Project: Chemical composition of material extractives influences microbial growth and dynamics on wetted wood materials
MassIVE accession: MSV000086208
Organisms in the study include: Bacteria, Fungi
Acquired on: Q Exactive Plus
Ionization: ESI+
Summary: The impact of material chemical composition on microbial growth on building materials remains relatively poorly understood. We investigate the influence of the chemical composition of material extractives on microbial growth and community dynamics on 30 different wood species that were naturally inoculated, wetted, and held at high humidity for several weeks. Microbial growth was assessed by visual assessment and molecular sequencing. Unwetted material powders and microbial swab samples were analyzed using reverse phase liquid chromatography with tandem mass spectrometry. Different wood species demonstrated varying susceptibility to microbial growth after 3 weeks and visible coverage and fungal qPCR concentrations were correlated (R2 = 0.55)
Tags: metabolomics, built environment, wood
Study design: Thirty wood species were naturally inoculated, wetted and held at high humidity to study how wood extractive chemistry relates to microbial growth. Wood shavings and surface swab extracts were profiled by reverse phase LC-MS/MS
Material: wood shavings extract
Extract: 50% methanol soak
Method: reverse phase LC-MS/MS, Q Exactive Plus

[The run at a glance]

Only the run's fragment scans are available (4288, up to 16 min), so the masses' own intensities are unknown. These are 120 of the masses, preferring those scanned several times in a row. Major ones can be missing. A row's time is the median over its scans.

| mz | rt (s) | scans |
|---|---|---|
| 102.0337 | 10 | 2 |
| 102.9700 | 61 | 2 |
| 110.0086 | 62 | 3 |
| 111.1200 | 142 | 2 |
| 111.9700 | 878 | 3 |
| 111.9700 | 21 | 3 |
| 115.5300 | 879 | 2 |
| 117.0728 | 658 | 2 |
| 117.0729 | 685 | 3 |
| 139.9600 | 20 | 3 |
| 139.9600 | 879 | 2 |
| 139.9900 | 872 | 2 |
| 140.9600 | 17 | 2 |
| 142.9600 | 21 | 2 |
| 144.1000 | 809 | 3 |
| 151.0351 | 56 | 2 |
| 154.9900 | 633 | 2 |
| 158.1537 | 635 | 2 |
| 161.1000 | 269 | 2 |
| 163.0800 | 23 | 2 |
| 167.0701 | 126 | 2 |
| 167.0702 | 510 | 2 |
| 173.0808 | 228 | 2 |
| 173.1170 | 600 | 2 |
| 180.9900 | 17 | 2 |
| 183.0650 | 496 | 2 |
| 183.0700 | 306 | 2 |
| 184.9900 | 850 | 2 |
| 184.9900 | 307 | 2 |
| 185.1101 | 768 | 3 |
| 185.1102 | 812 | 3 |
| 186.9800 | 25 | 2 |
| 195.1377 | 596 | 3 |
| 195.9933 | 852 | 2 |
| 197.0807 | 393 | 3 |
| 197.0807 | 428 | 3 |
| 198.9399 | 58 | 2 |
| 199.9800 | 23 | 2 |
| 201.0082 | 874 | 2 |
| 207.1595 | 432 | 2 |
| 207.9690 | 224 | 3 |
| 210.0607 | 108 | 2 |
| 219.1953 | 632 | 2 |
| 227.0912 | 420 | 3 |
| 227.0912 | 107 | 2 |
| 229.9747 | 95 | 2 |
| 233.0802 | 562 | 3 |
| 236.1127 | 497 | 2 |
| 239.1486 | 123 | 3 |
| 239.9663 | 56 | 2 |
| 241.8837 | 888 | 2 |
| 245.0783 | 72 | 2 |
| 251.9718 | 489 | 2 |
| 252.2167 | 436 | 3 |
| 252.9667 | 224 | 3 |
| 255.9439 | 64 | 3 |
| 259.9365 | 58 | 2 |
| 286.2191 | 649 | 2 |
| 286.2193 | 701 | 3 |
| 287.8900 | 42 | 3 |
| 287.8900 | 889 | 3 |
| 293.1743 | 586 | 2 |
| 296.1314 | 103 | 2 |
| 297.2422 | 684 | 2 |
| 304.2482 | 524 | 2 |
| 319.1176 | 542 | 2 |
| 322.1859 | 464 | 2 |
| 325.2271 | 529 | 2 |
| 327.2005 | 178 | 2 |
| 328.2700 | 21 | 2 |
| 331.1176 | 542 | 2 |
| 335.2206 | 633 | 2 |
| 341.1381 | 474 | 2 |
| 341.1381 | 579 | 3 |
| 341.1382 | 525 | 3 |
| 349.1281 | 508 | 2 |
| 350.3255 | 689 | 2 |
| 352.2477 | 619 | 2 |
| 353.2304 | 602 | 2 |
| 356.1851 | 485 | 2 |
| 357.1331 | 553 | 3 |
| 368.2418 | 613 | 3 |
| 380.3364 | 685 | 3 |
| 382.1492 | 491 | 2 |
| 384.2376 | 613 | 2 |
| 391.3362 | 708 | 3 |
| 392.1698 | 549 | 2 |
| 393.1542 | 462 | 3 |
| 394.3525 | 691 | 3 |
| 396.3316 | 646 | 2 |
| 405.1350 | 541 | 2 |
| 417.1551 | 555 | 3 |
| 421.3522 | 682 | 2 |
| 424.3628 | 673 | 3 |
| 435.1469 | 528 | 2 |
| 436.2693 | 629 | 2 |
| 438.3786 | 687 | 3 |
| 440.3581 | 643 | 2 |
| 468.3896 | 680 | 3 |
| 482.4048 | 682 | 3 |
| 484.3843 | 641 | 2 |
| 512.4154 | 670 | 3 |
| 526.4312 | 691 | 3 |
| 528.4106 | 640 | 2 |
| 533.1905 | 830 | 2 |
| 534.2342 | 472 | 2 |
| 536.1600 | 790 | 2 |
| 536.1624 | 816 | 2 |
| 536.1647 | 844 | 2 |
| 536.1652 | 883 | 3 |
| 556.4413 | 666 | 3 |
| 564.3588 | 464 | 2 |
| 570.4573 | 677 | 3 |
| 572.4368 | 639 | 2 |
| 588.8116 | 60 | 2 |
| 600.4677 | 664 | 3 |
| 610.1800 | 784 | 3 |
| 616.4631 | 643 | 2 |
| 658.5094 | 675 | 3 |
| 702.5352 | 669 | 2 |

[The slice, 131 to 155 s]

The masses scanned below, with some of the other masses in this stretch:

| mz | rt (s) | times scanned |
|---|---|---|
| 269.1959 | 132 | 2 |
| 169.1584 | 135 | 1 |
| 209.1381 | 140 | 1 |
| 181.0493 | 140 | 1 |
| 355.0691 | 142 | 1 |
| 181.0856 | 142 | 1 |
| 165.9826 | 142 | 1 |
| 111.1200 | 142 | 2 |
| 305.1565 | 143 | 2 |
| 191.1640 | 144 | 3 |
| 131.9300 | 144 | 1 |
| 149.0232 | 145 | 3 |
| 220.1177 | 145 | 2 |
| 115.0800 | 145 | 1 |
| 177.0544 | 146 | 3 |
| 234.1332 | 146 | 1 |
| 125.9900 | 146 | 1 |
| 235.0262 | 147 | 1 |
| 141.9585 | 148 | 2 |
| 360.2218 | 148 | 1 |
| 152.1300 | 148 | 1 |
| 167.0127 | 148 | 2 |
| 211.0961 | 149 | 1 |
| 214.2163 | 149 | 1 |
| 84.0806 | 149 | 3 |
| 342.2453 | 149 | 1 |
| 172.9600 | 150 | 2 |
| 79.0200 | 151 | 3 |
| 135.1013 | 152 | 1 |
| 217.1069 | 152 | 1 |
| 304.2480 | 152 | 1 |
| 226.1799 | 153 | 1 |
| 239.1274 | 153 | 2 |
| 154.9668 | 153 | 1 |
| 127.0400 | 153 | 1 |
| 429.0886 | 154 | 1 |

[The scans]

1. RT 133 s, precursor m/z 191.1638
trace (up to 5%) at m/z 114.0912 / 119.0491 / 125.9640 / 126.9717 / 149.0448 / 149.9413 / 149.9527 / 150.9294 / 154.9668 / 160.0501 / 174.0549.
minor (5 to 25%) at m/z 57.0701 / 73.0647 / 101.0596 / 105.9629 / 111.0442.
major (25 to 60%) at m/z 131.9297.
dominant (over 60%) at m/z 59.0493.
C10H23O3+; most likely C10H22O3 as [M+H]+. No structure assigned. Likely class: Organooxygen compounds.
Candidates for C10H22O3 [M+H]+, with the chance of each: 1-(1-butoxypropan-2-yloxy)propan-2-ol, CCCCOCC(C)OCC(C)O (18%); 2-(2-butoxypropoxy)propan-1-ol, CCCCOC(C)COC(C)CO (5%); none of these (77%)

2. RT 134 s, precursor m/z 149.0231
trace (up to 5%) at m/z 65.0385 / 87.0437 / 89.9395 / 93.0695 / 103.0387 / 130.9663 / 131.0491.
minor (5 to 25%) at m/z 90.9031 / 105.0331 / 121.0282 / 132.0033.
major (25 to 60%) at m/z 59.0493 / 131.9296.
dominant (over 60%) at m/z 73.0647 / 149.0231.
Losses from the precursor: CO to 121.0282. Tentative composition C8H5O3+. May be an in-source fragment. Some main peaks are unassigned, so the spectrum may be mixed.

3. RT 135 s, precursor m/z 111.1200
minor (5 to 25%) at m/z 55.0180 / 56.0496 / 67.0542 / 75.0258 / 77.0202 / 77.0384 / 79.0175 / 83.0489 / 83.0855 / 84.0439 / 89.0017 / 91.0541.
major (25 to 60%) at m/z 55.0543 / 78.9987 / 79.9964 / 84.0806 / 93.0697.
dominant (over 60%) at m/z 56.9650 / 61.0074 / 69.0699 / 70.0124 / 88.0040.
Unassigned.

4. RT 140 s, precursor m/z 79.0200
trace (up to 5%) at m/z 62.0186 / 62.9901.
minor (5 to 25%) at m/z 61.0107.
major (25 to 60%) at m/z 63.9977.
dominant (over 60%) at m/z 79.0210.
The ion is C2H7OS+.
Candidates for C2H6OS [M+H]+, with the chance of each: Dimethyl sulfoxide, C[S+](C)[O-] (15%); 2-Mercaptoethanol, OCCS (7%); methylsulfanyloxymethane, COSC (4%); C=S(C)O (4%); 1-sulfanylethanol, CC(O)S (4%); none of these (66%)

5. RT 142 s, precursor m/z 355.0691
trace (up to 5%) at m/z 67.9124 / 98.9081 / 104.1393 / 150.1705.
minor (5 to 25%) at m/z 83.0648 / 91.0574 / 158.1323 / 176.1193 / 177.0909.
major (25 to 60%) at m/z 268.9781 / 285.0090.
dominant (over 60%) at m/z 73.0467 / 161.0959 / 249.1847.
Likely siloxane background ion. A better scan would help confirm this.

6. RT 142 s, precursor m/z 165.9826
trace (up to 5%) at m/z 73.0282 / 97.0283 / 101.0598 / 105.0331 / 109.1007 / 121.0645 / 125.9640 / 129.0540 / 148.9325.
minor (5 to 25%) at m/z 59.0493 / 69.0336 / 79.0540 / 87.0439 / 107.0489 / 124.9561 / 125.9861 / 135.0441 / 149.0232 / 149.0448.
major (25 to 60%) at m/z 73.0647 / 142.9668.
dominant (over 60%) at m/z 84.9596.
Not annotated.

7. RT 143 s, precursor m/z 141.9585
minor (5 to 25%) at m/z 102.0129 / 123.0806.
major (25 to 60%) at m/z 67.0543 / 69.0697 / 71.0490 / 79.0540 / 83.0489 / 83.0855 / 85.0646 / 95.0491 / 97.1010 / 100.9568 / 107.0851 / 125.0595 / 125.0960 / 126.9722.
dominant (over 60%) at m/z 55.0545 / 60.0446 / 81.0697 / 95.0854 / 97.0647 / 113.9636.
Probably not a sample metabolite as such: iron adduct ion, FeC3H4NO2+. A better scan would help confirm this.

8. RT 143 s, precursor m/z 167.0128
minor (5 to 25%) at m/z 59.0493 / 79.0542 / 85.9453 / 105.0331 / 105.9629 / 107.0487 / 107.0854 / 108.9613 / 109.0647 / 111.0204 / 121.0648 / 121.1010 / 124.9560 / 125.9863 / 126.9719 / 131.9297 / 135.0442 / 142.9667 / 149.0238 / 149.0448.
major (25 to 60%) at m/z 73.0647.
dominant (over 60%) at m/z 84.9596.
Unknown.

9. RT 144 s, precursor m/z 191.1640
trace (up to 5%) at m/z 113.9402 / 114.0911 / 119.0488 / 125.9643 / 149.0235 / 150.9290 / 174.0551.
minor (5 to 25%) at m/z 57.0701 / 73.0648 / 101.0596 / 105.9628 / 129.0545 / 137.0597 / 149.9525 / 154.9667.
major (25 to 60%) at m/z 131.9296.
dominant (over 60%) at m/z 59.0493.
C10H23O3+; most likely C10H22O3 as [M+H]+. No structure assigned. Likely class: Organooxygen compounds.
Candidates for C10H22O3 [M+H]+, with the chance of each: 1-(1-butoxypropoxy)propan-1-ol, CCCCOC(CC)OC(O)CC (5%); 3-(3-butoxypropoxy)propan-1-ol, CCCCOCCCOCCCO (in silico) (4%); 1-(1-butoxypropan-2-yloxy)propan-2-ol, CCCCOCC(C)OCC(C)O (3%); none of these (88%)

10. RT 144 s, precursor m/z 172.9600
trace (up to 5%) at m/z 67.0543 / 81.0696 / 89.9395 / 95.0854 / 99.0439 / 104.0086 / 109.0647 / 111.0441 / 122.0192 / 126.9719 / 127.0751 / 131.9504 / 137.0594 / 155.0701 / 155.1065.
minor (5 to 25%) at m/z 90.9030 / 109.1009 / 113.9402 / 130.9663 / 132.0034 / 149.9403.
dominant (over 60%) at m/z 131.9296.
Likely inorganic or metal-containing ion.

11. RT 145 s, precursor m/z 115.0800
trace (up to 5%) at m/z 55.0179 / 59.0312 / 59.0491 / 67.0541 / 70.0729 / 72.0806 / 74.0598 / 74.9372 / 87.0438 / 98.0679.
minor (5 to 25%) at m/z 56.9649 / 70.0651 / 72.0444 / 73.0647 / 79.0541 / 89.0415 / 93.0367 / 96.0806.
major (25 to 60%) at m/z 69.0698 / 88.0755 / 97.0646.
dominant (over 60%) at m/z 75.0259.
No annotation.

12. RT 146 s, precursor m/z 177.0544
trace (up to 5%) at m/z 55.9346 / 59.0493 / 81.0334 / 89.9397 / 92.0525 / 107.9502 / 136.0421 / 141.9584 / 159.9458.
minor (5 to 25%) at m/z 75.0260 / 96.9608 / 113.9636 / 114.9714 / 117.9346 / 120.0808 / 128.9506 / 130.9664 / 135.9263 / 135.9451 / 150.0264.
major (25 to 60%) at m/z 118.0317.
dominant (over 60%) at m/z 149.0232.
Losses from the precursor: C2H4 to 149.0232. Tentative composition C10H9O3+. May be an in-source fragment. Some main peaks are unassigned, so the spectrum may be mixed.

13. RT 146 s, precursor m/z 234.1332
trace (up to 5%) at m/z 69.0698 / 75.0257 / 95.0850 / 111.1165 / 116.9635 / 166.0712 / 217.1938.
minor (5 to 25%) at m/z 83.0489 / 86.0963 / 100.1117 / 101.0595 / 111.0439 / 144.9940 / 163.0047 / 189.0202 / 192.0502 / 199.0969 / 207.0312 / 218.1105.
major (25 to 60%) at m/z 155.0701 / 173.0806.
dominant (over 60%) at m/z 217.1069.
The ion is C10H20NO5+.

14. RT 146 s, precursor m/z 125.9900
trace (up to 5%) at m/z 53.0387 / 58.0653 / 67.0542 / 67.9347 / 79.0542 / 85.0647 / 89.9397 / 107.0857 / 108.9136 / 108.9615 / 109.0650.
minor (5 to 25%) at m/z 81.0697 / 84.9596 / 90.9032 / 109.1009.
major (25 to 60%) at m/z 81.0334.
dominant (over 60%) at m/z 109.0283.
Unknown.

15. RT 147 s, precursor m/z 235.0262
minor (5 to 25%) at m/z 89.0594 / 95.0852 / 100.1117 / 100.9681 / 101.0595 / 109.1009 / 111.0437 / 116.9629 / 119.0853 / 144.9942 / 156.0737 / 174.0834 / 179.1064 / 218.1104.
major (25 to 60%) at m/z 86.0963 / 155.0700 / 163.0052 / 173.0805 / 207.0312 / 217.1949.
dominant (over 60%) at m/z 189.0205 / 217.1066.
Losses from the precursor: CO to 207.0312, CH2O2 to 189.0205, SO3 to 155.0700. Small ions: 95.0852 C7H11+, 89.0594 C4H9O2+.

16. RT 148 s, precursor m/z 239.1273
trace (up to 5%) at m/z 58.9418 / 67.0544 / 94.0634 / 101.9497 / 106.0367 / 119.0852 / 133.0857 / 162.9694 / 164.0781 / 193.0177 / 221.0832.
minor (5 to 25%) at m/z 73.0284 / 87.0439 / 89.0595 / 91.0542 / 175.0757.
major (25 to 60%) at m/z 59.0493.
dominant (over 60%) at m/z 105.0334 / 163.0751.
C13H19O4+; most likely C13H18O4 as [M+H]+. No structure assigned.
Candidates for C13H18O4 [M+H]+, with the chance of each: 2-[2-(2-methoxyethoxy)ethoxy]-1-phenylethanone, COCCOCCOCC(=O)c1ccccc1 (14%); 1-(2-hydroxypropoxy)propan-2-yl benzoate, CC(O)COCC(C)OC(=O)c1ccccc1 (9%); none of these (77%)

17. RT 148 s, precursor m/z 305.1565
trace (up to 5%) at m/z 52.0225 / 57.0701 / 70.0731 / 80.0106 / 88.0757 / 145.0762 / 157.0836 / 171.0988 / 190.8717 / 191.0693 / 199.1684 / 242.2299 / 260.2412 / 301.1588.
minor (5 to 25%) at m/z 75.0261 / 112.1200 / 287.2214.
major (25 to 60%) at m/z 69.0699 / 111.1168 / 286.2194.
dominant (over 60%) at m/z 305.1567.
[M+Na]+ of C12H26O7, probably Hexaethylene glycol, OCCOCCOCCOCCOCCOCCO. Another ion of the same compound would help confirm this.

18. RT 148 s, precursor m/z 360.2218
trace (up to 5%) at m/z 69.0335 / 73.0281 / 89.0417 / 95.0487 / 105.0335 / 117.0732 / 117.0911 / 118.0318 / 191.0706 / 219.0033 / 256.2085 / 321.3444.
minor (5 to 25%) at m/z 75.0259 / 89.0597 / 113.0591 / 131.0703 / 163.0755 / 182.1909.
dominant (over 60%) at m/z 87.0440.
Small ions: 131.0703 C6H11O3+, 89.0597 C4H9O2+, 87.0440 C4H7O2+. Tentative formulas, best first: C18H34NO4S+, score 0.17.

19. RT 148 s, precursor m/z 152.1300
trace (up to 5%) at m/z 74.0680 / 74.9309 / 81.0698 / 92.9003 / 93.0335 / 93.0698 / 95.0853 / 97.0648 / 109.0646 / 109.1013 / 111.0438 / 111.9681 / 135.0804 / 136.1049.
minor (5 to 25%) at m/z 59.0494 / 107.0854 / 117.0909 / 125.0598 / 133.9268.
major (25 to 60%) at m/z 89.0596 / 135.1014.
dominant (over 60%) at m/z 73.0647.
Small ions: 107.0854 C8H11+.

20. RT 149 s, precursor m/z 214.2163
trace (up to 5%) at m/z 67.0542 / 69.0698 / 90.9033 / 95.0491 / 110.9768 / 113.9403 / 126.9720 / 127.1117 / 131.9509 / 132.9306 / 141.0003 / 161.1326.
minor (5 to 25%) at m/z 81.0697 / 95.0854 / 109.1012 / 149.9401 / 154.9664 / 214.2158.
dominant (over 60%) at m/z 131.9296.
Tentative composition C13H28NO+. This spectrum alone may not be enough to confirm it. Some main peaks are unassigned, so the spectrum may be mixed.

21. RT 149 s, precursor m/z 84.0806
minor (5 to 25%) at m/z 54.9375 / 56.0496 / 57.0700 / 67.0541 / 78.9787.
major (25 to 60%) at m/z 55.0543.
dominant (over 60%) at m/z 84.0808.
The ion is C5H10N+.

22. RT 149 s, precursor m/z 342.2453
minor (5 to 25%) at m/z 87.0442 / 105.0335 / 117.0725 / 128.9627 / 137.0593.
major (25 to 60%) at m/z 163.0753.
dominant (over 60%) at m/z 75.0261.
Small ions: 87.0442 C4H7O2+. Tentative formulas, best first: C19H36NO2S+, score 0.84. Top candidate: [M+H]+ of C19H35NO2S.

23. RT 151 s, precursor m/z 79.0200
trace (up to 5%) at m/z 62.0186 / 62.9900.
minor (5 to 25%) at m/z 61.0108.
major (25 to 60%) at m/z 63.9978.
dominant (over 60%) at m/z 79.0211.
The ion is C2H7OS+.
Candidates for C2H6OS [M+H]+, with the chance of each: Dimethyl sulfoxide, C[S+](C)[O-] (15%); 2-Mercaptoethanol, OCCS (7%); methylsulfanyloxymethane, COSC (4%); C=S(C)O (4%); 1-sulfanylethanol, CC(O)S (4%); none of these (66%)

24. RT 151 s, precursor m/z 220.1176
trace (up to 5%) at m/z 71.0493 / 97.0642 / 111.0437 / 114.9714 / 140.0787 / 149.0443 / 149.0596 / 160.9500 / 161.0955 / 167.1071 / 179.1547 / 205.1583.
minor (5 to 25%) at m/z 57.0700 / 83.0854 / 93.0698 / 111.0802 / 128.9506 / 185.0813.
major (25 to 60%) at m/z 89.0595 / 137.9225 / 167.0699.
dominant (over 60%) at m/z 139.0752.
C9H18NO5+; most likely C9H14O5 as [M+NH4]+. No structure assigned.

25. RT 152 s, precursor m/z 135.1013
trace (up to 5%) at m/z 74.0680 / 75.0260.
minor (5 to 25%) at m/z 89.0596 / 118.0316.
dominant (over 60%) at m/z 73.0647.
Losses from the precursor: C2H6O to 89.0596. [M+H]+ of C6H14O3, probably 2-(2-Ethoxyethoxy)ethanol, CCOCCOCCO. Likely class: Organooxygen compounds.
Candidates for C6H14O3 [M+H]+, with the chance of each: 2-(2-Ethoxyethoxy)ethanol, CCOCCOCCO (80%); none of these (20%)

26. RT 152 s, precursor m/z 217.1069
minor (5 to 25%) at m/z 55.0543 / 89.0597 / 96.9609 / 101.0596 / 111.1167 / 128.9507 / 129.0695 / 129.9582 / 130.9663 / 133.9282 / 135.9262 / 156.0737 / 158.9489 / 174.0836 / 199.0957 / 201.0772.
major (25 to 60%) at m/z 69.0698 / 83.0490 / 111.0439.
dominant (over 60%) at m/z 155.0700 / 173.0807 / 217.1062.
Tentatively Lactone G (AA-DEG), O=C1CCCCC(=O)OCCOCCO1 (C10H16O5, [M+H]+).
Candidates for C10H16O5 [M+H]+, with the chance of each: Lactone G (AA-DEG), O=C1CCCCC(=O)OCCOCCO1 (59%); none of these (41%)

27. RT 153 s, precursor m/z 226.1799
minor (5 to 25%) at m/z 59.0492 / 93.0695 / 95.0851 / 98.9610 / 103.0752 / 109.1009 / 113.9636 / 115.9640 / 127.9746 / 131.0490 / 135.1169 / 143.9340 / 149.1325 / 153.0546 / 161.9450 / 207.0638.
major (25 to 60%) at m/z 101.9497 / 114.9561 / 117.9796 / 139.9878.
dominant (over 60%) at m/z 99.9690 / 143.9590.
Losses from the precursor: C3H9NO2 to 135.1169. Tentative composition C13H24NO2+. Some main peaks are unassigned, so the spectrum may be mixed.

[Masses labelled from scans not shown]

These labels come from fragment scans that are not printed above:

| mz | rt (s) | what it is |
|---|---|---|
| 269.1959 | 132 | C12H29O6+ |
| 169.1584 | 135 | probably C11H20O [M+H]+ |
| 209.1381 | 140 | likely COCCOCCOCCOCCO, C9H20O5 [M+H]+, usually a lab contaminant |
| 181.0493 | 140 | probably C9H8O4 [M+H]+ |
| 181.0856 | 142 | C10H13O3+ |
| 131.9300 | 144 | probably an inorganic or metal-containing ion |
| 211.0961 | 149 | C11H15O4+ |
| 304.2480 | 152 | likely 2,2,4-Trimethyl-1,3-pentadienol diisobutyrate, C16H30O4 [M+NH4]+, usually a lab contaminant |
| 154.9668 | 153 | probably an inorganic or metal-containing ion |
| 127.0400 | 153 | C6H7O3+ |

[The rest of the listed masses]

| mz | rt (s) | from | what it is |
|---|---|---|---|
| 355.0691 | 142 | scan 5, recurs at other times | probably a siloxane background ion (perhaps background, or a peak's tail) |
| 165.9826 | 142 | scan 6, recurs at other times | unlabelled (perhaps background, or a peak's tail) |
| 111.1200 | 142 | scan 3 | unlabelled |
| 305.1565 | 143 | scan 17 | likely Hexaethylene glycol, C12H26O7 [M+Na]+, usually a lab contaminant |
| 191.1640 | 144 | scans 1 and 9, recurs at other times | probably C10H22O3 [M+H]+ (perhaps background, or a peak's tail) |
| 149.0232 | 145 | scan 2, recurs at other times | tentatively C8H5O3+ (the spectrum may be mixed) (perhaps background, or a peak's tail) |
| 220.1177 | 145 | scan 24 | probably C9H14O5 [M+NH4]+ |
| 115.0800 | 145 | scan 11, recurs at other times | unlabelled (perhaps background, or a peak's tail) |
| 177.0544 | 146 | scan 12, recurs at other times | tentatively C10H9O3+ (the spectrum may be mixed) (perhaps background, or a peak's tail) |
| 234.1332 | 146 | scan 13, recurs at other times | C10H20NO5+ (perhaps background, or a peak's tail) |
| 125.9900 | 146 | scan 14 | unlabelled |
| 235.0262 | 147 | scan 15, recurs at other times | unlabelled (perhaps background, or a peak's tail) |
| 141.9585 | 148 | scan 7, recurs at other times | probably an iron adduct ion (perhaps background, or a peak's tail) |
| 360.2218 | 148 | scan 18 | unlabelled |
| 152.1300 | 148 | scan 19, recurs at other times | unlabelled (perhaps background, or a peak's tail) |
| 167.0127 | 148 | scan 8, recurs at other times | unlabelled (perhaps background, or a peak's tail) |
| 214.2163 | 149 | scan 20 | tentatively C13H28NO+ (the spectrum may be mixed) |
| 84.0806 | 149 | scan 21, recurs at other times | C5H10N+ (perhaps background, or a peak's tail) |
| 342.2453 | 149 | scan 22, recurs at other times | unlabelled (perhaps background, or a peak's tail) |
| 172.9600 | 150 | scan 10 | probably an inorganic or metal-containing ion |
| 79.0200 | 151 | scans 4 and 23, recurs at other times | C2H7OS+ (perhaps background, or a peak's tail) |
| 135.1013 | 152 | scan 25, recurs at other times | likely 2-(2-Ethoxyethoxy)ethanol, C6H14O3 [M+H]+, usually a lab contaminant (perhaps background, or a peak's tail) |
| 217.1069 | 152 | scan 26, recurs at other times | tentatively Lactone G (AA-DEG), C10H16O5 [M+H]+, usually a lab contaminant (perhaps background, or a peak's tail) |
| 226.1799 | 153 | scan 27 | tentatively C13H24NO2+ (the spectrum may be mixed) |
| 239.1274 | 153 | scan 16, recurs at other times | probably C13H18O4 [M+H]+ (perhaps background, or a peak's tail) |
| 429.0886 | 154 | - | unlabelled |